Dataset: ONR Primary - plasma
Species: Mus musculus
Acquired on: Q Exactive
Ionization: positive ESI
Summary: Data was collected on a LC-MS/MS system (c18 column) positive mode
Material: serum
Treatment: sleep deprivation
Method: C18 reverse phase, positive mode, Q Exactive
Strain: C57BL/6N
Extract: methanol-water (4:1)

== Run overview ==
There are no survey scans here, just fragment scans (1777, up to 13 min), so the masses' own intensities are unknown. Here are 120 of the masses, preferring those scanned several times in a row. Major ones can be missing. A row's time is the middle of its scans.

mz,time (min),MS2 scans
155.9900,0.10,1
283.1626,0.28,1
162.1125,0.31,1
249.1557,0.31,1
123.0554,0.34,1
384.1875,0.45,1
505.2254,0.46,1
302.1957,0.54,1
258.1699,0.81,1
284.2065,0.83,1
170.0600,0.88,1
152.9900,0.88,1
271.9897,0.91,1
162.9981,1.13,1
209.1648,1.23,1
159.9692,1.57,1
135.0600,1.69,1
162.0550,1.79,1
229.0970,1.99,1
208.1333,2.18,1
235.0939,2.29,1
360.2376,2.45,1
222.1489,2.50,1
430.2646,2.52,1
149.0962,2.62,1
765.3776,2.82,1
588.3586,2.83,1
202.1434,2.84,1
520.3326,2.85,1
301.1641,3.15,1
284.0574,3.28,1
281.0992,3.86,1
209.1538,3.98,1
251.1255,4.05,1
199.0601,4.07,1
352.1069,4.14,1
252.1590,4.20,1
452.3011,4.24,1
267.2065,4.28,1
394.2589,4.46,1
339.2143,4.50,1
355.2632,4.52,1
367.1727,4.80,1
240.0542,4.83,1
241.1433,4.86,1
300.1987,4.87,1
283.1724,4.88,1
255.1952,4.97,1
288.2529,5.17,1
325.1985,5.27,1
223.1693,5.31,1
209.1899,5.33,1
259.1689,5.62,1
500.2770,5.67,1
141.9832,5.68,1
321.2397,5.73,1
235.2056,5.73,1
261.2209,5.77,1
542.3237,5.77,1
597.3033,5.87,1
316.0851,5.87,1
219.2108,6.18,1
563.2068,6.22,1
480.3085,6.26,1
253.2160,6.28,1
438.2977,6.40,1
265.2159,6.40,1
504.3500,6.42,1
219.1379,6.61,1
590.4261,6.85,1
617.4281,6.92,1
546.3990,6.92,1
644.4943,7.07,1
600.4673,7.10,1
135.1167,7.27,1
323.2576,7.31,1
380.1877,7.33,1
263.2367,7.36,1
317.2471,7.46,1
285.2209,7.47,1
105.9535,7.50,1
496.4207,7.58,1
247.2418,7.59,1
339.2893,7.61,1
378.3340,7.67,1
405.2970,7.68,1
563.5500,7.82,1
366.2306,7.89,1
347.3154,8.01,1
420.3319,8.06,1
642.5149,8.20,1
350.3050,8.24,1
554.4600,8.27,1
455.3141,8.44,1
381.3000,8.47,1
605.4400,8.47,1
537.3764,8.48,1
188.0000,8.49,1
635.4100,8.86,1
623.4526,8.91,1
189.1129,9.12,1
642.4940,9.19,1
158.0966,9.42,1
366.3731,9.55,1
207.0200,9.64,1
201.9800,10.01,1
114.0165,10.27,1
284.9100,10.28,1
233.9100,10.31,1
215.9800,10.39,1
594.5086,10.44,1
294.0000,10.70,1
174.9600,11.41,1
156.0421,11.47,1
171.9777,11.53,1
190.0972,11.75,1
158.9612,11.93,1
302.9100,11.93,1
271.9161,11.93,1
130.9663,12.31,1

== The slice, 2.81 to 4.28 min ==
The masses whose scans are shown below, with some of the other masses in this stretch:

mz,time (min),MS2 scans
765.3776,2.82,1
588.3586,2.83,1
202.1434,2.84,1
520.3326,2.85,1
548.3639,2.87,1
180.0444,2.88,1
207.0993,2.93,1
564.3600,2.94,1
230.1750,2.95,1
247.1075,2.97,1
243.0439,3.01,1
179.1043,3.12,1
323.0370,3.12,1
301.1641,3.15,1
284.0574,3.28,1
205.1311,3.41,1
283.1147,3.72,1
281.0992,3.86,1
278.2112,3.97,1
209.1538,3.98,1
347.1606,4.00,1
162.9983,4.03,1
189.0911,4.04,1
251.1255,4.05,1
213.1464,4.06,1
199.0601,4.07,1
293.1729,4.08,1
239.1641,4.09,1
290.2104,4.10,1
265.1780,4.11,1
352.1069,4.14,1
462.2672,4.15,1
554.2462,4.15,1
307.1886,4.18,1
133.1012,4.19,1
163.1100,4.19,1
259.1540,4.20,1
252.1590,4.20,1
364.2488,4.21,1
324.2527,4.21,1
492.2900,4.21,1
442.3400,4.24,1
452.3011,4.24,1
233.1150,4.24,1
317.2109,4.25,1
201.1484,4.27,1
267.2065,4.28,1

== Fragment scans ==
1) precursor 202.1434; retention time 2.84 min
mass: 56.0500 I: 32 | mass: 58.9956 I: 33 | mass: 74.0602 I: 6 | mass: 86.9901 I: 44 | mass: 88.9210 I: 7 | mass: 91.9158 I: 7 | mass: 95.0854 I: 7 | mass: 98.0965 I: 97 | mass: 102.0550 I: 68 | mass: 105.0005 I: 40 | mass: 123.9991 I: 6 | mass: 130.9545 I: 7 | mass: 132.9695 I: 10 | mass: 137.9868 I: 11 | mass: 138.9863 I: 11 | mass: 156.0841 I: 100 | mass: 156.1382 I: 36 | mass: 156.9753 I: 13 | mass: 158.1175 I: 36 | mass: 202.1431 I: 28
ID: The ion is C10H20NO3+.
Peak assignments: 202.1431 C10H20NO3+ precursor | 158.1175 C8H16NO2+ (loss of C2H4O) | 156.1382 C9H18NO+ (loss of CH2O2) | 102.0550 C4H8NO2+ | 98.0965 C6H12N+ | 95.0854 C7H11+ | 74.0602 C3H8NO+ | 56.0500 C3H6N+

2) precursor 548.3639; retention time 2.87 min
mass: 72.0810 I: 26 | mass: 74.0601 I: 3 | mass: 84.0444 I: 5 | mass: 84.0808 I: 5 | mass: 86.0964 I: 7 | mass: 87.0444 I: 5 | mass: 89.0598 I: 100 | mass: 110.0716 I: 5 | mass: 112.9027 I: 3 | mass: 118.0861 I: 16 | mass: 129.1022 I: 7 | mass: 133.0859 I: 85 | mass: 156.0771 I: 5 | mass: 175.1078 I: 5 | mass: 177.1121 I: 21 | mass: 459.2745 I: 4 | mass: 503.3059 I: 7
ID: Ion formula probably C24H54NO12+.
Peak assignments: 503.3059 C22H47O12+ (loss of C2H7N) | 177.1121 C8H17O4+ | 133.0859 C6H13O3+ | 118.0861 C5H12NO2+ | 89.0598 C4H9O2+ | 87.0444 C4H7O2+ | 86.0964 C5H12N+ | 84.0808 C5H10N+ | 84.0444 C4H6NO+ | 72.0810 C4H10N+

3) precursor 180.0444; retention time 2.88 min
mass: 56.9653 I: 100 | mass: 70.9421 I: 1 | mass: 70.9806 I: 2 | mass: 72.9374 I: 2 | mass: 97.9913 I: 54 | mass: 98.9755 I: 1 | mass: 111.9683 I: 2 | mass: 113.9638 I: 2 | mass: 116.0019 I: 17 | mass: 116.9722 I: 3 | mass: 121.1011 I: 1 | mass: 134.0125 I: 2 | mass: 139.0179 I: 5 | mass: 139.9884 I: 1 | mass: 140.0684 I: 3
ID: Probably not a sample metabolite as such: calcium adduct ion, CaC6H10N3O+.

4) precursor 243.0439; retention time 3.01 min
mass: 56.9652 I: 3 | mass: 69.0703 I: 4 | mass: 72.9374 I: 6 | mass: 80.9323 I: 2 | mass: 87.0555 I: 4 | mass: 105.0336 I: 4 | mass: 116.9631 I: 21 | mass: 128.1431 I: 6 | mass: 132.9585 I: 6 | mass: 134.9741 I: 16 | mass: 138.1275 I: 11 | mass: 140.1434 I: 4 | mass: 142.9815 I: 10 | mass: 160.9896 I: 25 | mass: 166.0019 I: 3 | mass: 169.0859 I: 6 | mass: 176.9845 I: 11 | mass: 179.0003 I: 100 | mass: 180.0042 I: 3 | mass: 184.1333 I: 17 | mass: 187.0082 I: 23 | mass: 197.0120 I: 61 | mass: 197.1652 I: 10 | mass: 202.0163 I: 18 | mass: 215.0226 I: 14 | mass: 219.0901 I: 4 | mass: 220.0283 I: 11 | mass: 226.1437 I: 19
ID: Unknown.

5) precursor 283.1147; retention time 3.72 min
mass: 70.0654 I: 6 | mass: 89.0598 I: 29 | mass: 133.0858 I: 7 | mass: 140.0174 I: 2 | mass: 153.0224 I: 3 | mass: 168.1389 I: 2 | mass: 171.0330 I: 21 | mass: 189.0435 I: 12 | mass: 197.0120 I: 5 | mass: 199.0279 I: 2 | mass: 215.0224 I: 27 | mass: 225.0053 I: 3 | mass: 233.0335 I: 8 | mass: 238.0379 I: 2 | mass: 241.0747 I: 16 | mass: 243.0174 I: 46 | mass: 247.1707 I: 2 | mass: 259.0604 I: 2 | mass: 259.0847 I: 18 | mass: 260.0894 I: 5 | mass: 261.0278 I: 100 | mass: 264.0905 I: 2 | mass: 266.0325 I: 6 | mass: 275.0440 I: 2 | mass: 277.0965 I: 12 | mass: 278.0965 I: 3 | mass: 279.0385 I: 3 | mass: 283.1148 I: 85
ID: Fragments with one fitting formula: 133.0858 C6H13O3+, 89.0598 C4H9O2+, 70.0654 C4H8N+.

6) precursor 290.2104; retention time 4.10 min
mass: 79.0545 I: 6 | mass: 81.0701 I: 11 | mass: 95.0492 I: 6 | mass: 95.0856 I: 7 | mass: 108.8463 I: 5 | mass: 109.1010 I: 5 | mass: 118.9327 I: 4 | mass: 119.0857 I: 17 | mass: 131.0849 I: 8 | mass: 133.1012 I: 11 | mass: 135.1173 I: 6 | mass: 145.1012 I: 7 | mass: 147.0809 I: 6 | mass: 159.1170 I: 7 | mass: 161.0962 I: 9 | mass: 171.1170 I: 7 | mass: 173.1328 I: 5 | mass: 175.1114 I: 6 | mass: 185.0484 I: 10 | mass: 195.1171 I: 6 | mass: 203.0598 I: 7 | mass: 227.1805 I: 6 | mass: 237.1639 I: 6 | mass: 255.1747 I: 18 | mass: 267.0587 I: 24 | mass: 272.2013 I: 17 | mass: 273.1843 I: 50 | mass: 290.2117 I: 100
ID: Ion formula probably C18H28NO2+.
Peak assignments: 290.2117 C18H28NO2+ precursor | 273.1843 C18H25O2+ (loss of NH3) | 272.2013 C18H26NO+ (loss of H2O) | 255.1747 C18H23O+ (loss of H2O + NH3) | 237.1639 C18H21+ (loss of 2 H2O + NH3) | 195.1171 C15H15+ | 175.1114 C12H15O+ | 173.1328 C13H17+ | 171.1170 C13H15+ | 161.0962 C11H13O+ | 159.1170 C12H15+ | 147.0809 C10H11O+ | 145.1012 C11H13+ | 135.1173 C10H15+ | 133.1012 C10H13+ | 131.0849 C10H11+ | 119.0857 C9H11+ | 109.1010 C8H13+ | 95.0856 C7H11+ | 95.0492 C6H7O+ | 81.0701 C6H9+ | 79.0545 C6H7+

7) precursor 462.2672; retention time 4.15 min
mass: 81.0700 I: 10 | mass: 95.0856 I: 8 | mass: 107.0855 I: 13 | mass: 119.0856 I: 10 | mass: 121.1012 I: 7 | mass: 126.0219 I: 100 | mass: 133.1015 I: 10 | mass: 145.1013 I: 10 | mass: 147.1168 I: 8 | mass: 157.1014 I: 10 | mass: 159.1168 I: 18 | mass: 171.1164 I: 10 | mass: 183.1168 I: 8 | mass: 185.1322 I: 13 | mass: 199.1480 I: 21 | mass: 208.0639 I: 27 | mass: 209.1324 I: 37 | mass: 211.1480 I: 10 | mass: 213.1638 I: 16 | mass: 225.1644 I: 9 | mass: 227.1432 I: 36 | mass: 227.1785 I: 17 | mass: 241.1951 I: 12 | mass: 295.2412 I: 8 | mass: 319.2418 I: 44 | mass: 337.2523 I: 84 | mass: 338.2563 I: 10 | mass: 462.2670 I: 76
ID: Ion formula probably C26H40NO4S+.
Peak assignments: 462.2670 C26H40NO4S+ precursor | 337.2523 C24H33O+ | 319.2418 C24H31+ | 295.2412 C22H31+ | 241.1951 C18H25+ | 227.1785 C17H23+ | 227.1432 C16H19O+ | 225.1644 C17H21+ | 213.1638 C16H21+ | 211.1480 C16H19+ | 209.1324 C16H17+ | 208.0639 C7H14NO4S+ | 199.1480 C15H19+ | 185.1322 C14H17+ | 183.1168 C14H15+ | 171.1164 C13H15+ | 159.1168 C12H15+ | 157.1014 C12H13+ | 147.1168 C11H15+ | 145.1013 C11H13+ | 133.1015 C10H13+ | 126.0219 C2H8NO3S+ | 121.1012 C9H13+ | 119.0856 C9H11+ | 107.0855 C8H11+ | 95.0856 C7H11+ | 81.0700 C6H9+

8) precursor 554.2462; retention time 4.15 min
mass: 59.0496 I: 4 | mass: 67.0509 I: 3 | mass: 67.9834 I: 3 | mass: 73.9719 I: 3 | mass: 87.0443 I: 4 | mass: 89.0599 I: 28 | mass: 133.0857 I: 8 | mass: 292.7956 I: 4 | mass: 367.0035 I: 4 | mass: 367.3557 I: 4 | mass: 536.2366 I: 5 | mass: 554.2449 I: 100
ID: Candidate ion formulas, none certain: C27H37N3NaO8+ 0.45. Mass differences fit H2O to 536.2366. Fragments with one fitting formula: 89.0599 C4H9O2+, 87.0443 C4H7O2+, 59.0496 C3H7O+.

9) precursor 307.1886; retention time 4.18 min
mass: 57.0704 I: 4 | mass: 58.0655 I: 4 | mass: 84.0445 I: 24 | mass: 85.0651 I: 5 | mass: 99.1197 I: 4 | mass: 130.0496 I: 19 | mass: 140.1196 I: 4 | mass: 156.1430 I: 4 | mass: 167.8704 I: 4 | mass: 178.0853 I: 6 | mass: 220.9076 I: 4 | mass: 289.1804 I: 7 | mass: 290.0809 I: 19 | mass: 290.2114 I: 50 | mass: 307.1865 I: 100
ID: Fragments with one fitting formula: 85.0651 C5H9O+, 84.0445 C4H6NO+, 58.0655 C3H8N+, 57.0704 C4H9+.

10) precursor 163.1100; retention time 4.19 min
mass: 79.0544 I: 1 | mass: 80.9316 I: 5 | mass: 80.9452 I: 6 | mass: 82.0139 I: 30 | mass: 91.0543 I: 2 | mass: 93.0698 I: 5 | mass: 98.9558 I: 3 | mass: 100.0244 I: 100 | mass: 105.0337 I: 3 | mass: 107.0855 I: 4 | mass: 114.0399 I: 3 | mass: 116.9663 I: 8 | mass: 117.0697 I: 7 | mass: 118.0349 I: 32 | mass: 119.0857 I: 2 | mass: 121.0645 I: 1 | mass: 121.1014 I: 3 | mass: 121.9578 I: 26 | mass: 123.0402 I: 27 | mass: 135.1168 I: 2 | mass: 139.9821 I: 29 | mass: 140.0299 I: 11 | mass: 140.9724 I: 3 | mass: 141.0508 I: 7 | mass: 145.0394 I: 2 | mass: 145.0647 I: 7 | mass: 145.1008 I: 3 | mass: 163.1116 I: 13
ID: Fragments with one fitting formula: 117.0697 C9H9+, 93.0698 C7H9+.

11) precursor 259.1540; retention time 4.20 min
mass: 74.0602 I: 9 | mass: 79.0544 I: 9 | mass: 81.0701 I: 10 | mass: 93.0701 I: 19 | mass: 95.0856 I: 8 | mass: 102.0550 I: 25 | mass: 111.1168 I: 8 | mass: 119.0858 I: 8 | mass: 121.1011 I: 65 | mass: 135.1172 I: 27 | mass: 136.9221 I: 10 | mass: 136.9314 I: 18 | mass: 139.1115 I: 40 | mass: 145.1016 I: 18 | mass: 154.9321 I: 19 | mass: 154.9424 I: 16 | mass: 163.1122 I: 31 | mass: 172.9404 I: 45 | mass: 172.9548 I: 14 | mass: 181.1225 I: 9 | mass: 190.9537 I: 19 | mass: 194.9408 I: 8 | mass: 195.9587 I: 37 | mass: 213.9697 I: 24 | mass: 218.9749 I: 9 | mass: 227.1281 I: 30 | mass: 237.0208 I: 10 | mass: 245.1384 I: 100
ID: C13H23O5+; most likely C13H22O5 as [M+H]+. No structure assigned. A better scan would help confirm this.
Peak assignments: 245.1384 C12H21O5+ (loss of CH2) | 227.1281 C12H19O4+ (loss of CH4O) | 181.1225 C11H17O2+ (loss of C2H6O3) | 163.1122 C11H15O+ | 145.1016 C11H13+ | 139.1115 C9H15O+ | 135.1172 C10H15+ | 121.1011 C9H13+ | 119.0858 C9H11+ | 111.1168 C8H15+ | 95.0856 C7H11+ | 93.0701 C7H9+ | 81.0701 C6H9+ | 79.0544 C6H7+

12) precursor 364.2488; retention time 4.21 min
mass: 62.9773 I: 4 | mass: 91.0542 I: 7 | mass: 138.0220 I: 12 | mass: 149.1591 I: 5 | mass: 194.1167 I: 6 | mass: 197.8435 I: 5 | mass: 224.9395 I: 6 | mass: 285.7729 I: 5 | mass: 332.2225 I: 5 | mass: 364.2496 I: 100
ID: Ion formula probably C21H34NO4+. A better scan would help confirm this.

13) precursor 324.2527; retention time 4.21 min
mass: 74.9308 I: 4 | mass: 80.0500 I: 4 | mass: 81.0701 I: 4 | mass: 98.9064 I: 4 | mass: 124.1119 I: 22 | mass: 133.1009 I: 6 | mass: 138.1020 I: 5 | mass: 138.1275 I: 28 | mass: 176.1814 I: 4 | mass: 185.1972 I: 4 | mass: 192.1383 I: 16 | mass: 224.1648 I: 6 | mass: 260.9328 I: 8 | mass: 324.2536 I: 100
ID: The ion is C19H34NO3+.
Peak assignments: 324.2536 C19H34NO3+ precursor | 224.1648 C13H22NO2+ | 192.1383 C12H18NO+ | 138.1275 C9H16N+ | 133.1009 C10H13+ | 124.1119 C8H14N+ | 81.0701 C6H9+ | 80.0500 C5H6N+
Structure candidates for C19H33NO3 [M+H]+, most likely first: 0.09 CCCC1OC(=O)C=C(N2CCCC2C(CC)(CC)OC)C1C | 0.08 CCC(O)C(C)=CCC(C)C=C1CN2CCCC2C(C)(O)C1O | 0.07 CCC(CC)(OC)C1CCCN1C1=CC(=O)OC(C(C)C)C1C | 0.76 not listed

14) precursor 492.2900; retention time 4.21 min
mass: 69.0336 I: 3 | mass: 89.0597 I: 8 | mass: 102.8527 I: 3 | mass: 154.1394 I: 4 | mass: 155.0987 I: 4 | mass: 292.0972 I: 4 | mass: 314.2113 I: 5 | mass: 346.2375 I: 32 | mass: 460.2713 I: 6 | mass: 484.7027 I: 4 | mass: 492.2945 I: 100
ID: Fragments with one fitting formula: 89.0597 C4H9O2+, 69.0336 C4H5O+.

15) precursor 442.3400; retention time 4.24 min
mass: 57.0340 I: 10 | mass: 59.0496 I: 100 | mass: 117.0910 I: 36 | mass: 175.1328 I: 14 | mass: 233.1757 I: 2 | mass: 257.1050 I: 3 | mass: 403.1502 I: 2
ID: [M+NH4]+ of C21H44O8, probably PPG (7), CC(O)COC(C)COC(C)COC(C)COC(C)COC(C)COC(C)CO. Likely class: Organooxygen compounds.
Peak assignments: 175.1328 C9H19O3+ | 117.0910 C6H13O2+ | 59.0496 C3H7O+ | 57.0340 C3H5O+
Structure candidates for C21H44O8 [M+NH4]+, most likely first: 0.85 PPG (7), CC(O)COC(C)COC(C)COC(C)COC(C)COC(C)COC(C)CO | 0.03 CC(O)COCC(C)OCC(C)OCC(C)OCC(C)OCC(C)OCC(C)O | 0.12 not listed

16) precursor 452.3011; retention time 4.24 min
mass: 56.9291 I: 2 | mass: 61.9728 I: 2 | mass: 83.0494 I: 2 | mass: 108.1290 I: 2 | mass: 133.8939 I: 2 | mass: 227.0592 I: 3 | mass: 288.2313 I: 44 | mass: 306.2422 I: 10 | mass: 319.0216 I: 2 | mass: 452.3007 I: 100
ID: Ion formula probably C25H42NO6+. A better scan would help confirm this.
Peak assignments: 452.3007 C25H42NO6+ precursor | 306.2422 C19H32NO2+ | 288.2313 C19H30NO+ | 83.0494 C5H7O+

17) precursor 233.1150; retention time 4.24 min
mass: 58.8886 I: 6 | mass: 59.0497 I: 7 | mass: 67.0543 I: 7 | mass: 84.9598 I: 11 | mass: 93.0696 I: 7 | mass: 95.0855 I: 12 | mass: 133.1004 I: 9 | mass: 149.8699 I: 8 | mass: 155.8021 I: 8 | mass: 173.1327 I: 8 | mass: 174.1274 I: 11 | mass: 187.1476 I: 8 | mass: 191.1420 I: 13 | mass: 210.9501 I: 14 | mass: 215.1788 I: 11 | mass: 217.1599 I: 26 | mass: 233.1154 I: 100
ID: Ion formula probably C12H18NaO3+. Another ion of the same compound would help confirm this.

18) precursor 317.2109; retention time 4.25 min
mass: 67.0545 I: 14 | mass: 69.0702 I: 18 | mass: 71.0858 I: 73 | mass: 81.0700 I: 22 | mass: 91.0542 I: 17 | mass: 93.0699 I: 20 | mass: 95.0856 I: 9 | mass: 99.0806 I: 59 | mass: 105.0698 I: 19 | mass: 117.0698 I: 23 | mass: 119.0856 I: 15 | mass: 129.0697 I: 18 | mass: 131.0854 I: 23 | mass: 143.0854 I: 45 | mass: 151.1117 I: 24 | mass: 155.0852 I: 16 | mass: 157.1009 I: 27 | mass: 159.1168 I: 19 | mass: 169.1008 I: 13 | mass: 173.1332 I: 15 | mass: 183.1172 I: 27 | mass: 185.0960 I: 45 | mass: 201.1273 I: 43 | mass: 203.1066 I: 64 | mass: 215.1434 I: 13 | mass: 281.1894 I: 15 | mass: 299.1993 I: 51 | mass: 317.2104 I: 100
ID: The ion is C20H29O3+.
Peak assignments: 317.2104 C20H29O3+ precursor | 299.1993 C20H27O2+ (loss of H2O) | 281.1894 C20H25O+ (loss of 2 H2O) | 215.1434 C15H19O+ | 203.1066 C13H15O2+ | 201.1273 C14H17O+ | 185.0960 C13H13O+ | 183.1172 C14H15+ | 173.1332 C13H17+ | 169.1008 C13H13+ | 159.1168 C12H15+ | 157.1009 C12H13+ | 155.0852 C12H11+ | 151.1117 C10H15O+ | 143.0854 C11H11+ | 131.0854 C10H11+ | 129.0697 C10H9+ | 119.0856 C9H11+ | 117.0698 C9H9+ | 105.0698 C8H9+ | 99.0806 C6H11O+ | 95.0856 C7H11+ | 93.0699 C7H9+ | 91.0542 C7H7+ | 81.0700 C6H9+ | 71.0858 C5H11+ | 69.0702 C5H9+ | 67.0545 C5H7+

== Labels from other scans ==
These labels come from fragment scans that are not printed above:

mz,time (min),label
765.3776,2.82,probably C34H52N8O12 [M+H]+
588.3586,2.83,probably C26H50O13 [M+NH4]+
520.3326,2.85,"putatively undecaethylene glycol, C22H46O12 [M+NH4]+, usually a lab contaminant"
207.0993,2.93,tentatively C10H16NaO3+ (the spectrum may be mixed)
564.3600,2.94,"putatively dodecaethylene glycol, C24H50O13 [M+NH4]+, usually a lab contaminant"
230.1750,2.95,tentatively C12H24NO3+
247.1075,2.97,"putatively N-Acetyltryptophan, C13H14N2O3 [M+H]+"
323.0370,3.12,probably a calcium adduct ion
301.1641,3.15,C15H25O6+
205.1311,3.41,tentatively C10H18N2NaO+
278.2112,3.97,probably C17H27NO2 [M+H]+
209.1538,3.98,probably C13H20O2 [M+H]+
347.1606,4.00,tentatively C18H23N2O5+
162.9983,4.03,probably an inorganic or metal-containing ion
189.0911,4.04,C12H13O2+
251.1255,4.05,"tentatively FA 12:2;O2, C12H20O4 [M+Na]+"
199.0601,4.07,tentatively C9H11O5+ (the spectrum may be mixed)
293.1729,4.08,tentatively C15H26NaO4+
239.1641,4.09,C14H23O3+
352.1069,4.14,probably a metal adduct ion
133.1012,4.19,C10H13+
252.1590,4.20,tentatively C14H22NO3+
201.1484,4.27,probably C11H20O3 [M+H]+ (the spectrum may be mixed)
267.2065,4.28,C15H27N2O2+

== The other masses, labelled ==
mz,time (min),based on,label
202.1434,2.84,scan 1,C10H20NO3+
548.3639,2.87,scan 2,"tentatively C24H54NO12+, in a PEG-type series, so probably a contaminant"
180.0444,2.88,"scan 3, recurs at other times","probably a calcium adduct ion (perhaps background, or a peak's tail)"
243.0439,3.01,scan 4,unknown
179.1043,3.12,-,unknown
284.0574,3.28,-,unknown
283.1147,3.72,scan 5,unknown
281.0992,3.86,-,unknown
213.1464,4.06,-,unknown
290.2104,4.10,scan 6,tentatively C18H28NO2+
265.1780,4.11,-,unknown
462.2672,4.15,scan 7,tentatively C26H40NO4S+
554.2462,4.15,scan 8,unknown
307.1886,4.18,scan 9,unknown
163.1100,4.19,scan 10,unknown
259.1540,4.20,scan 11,probably C13H22O5 [M+H]+
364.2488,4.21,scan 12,tentatively C21H34NO4+
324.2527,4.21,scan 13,C19H34NO3+
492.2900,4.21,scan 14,unknown
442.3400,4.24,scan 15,"likely PPG (7), C21H44O8 [M+NH4]+, usually a lab contaminant"
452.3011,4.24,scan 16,tentatively C25H42NO6+
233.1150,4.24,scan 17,tentatively C12H18NaO3+
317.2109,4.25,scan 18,C20H29O3+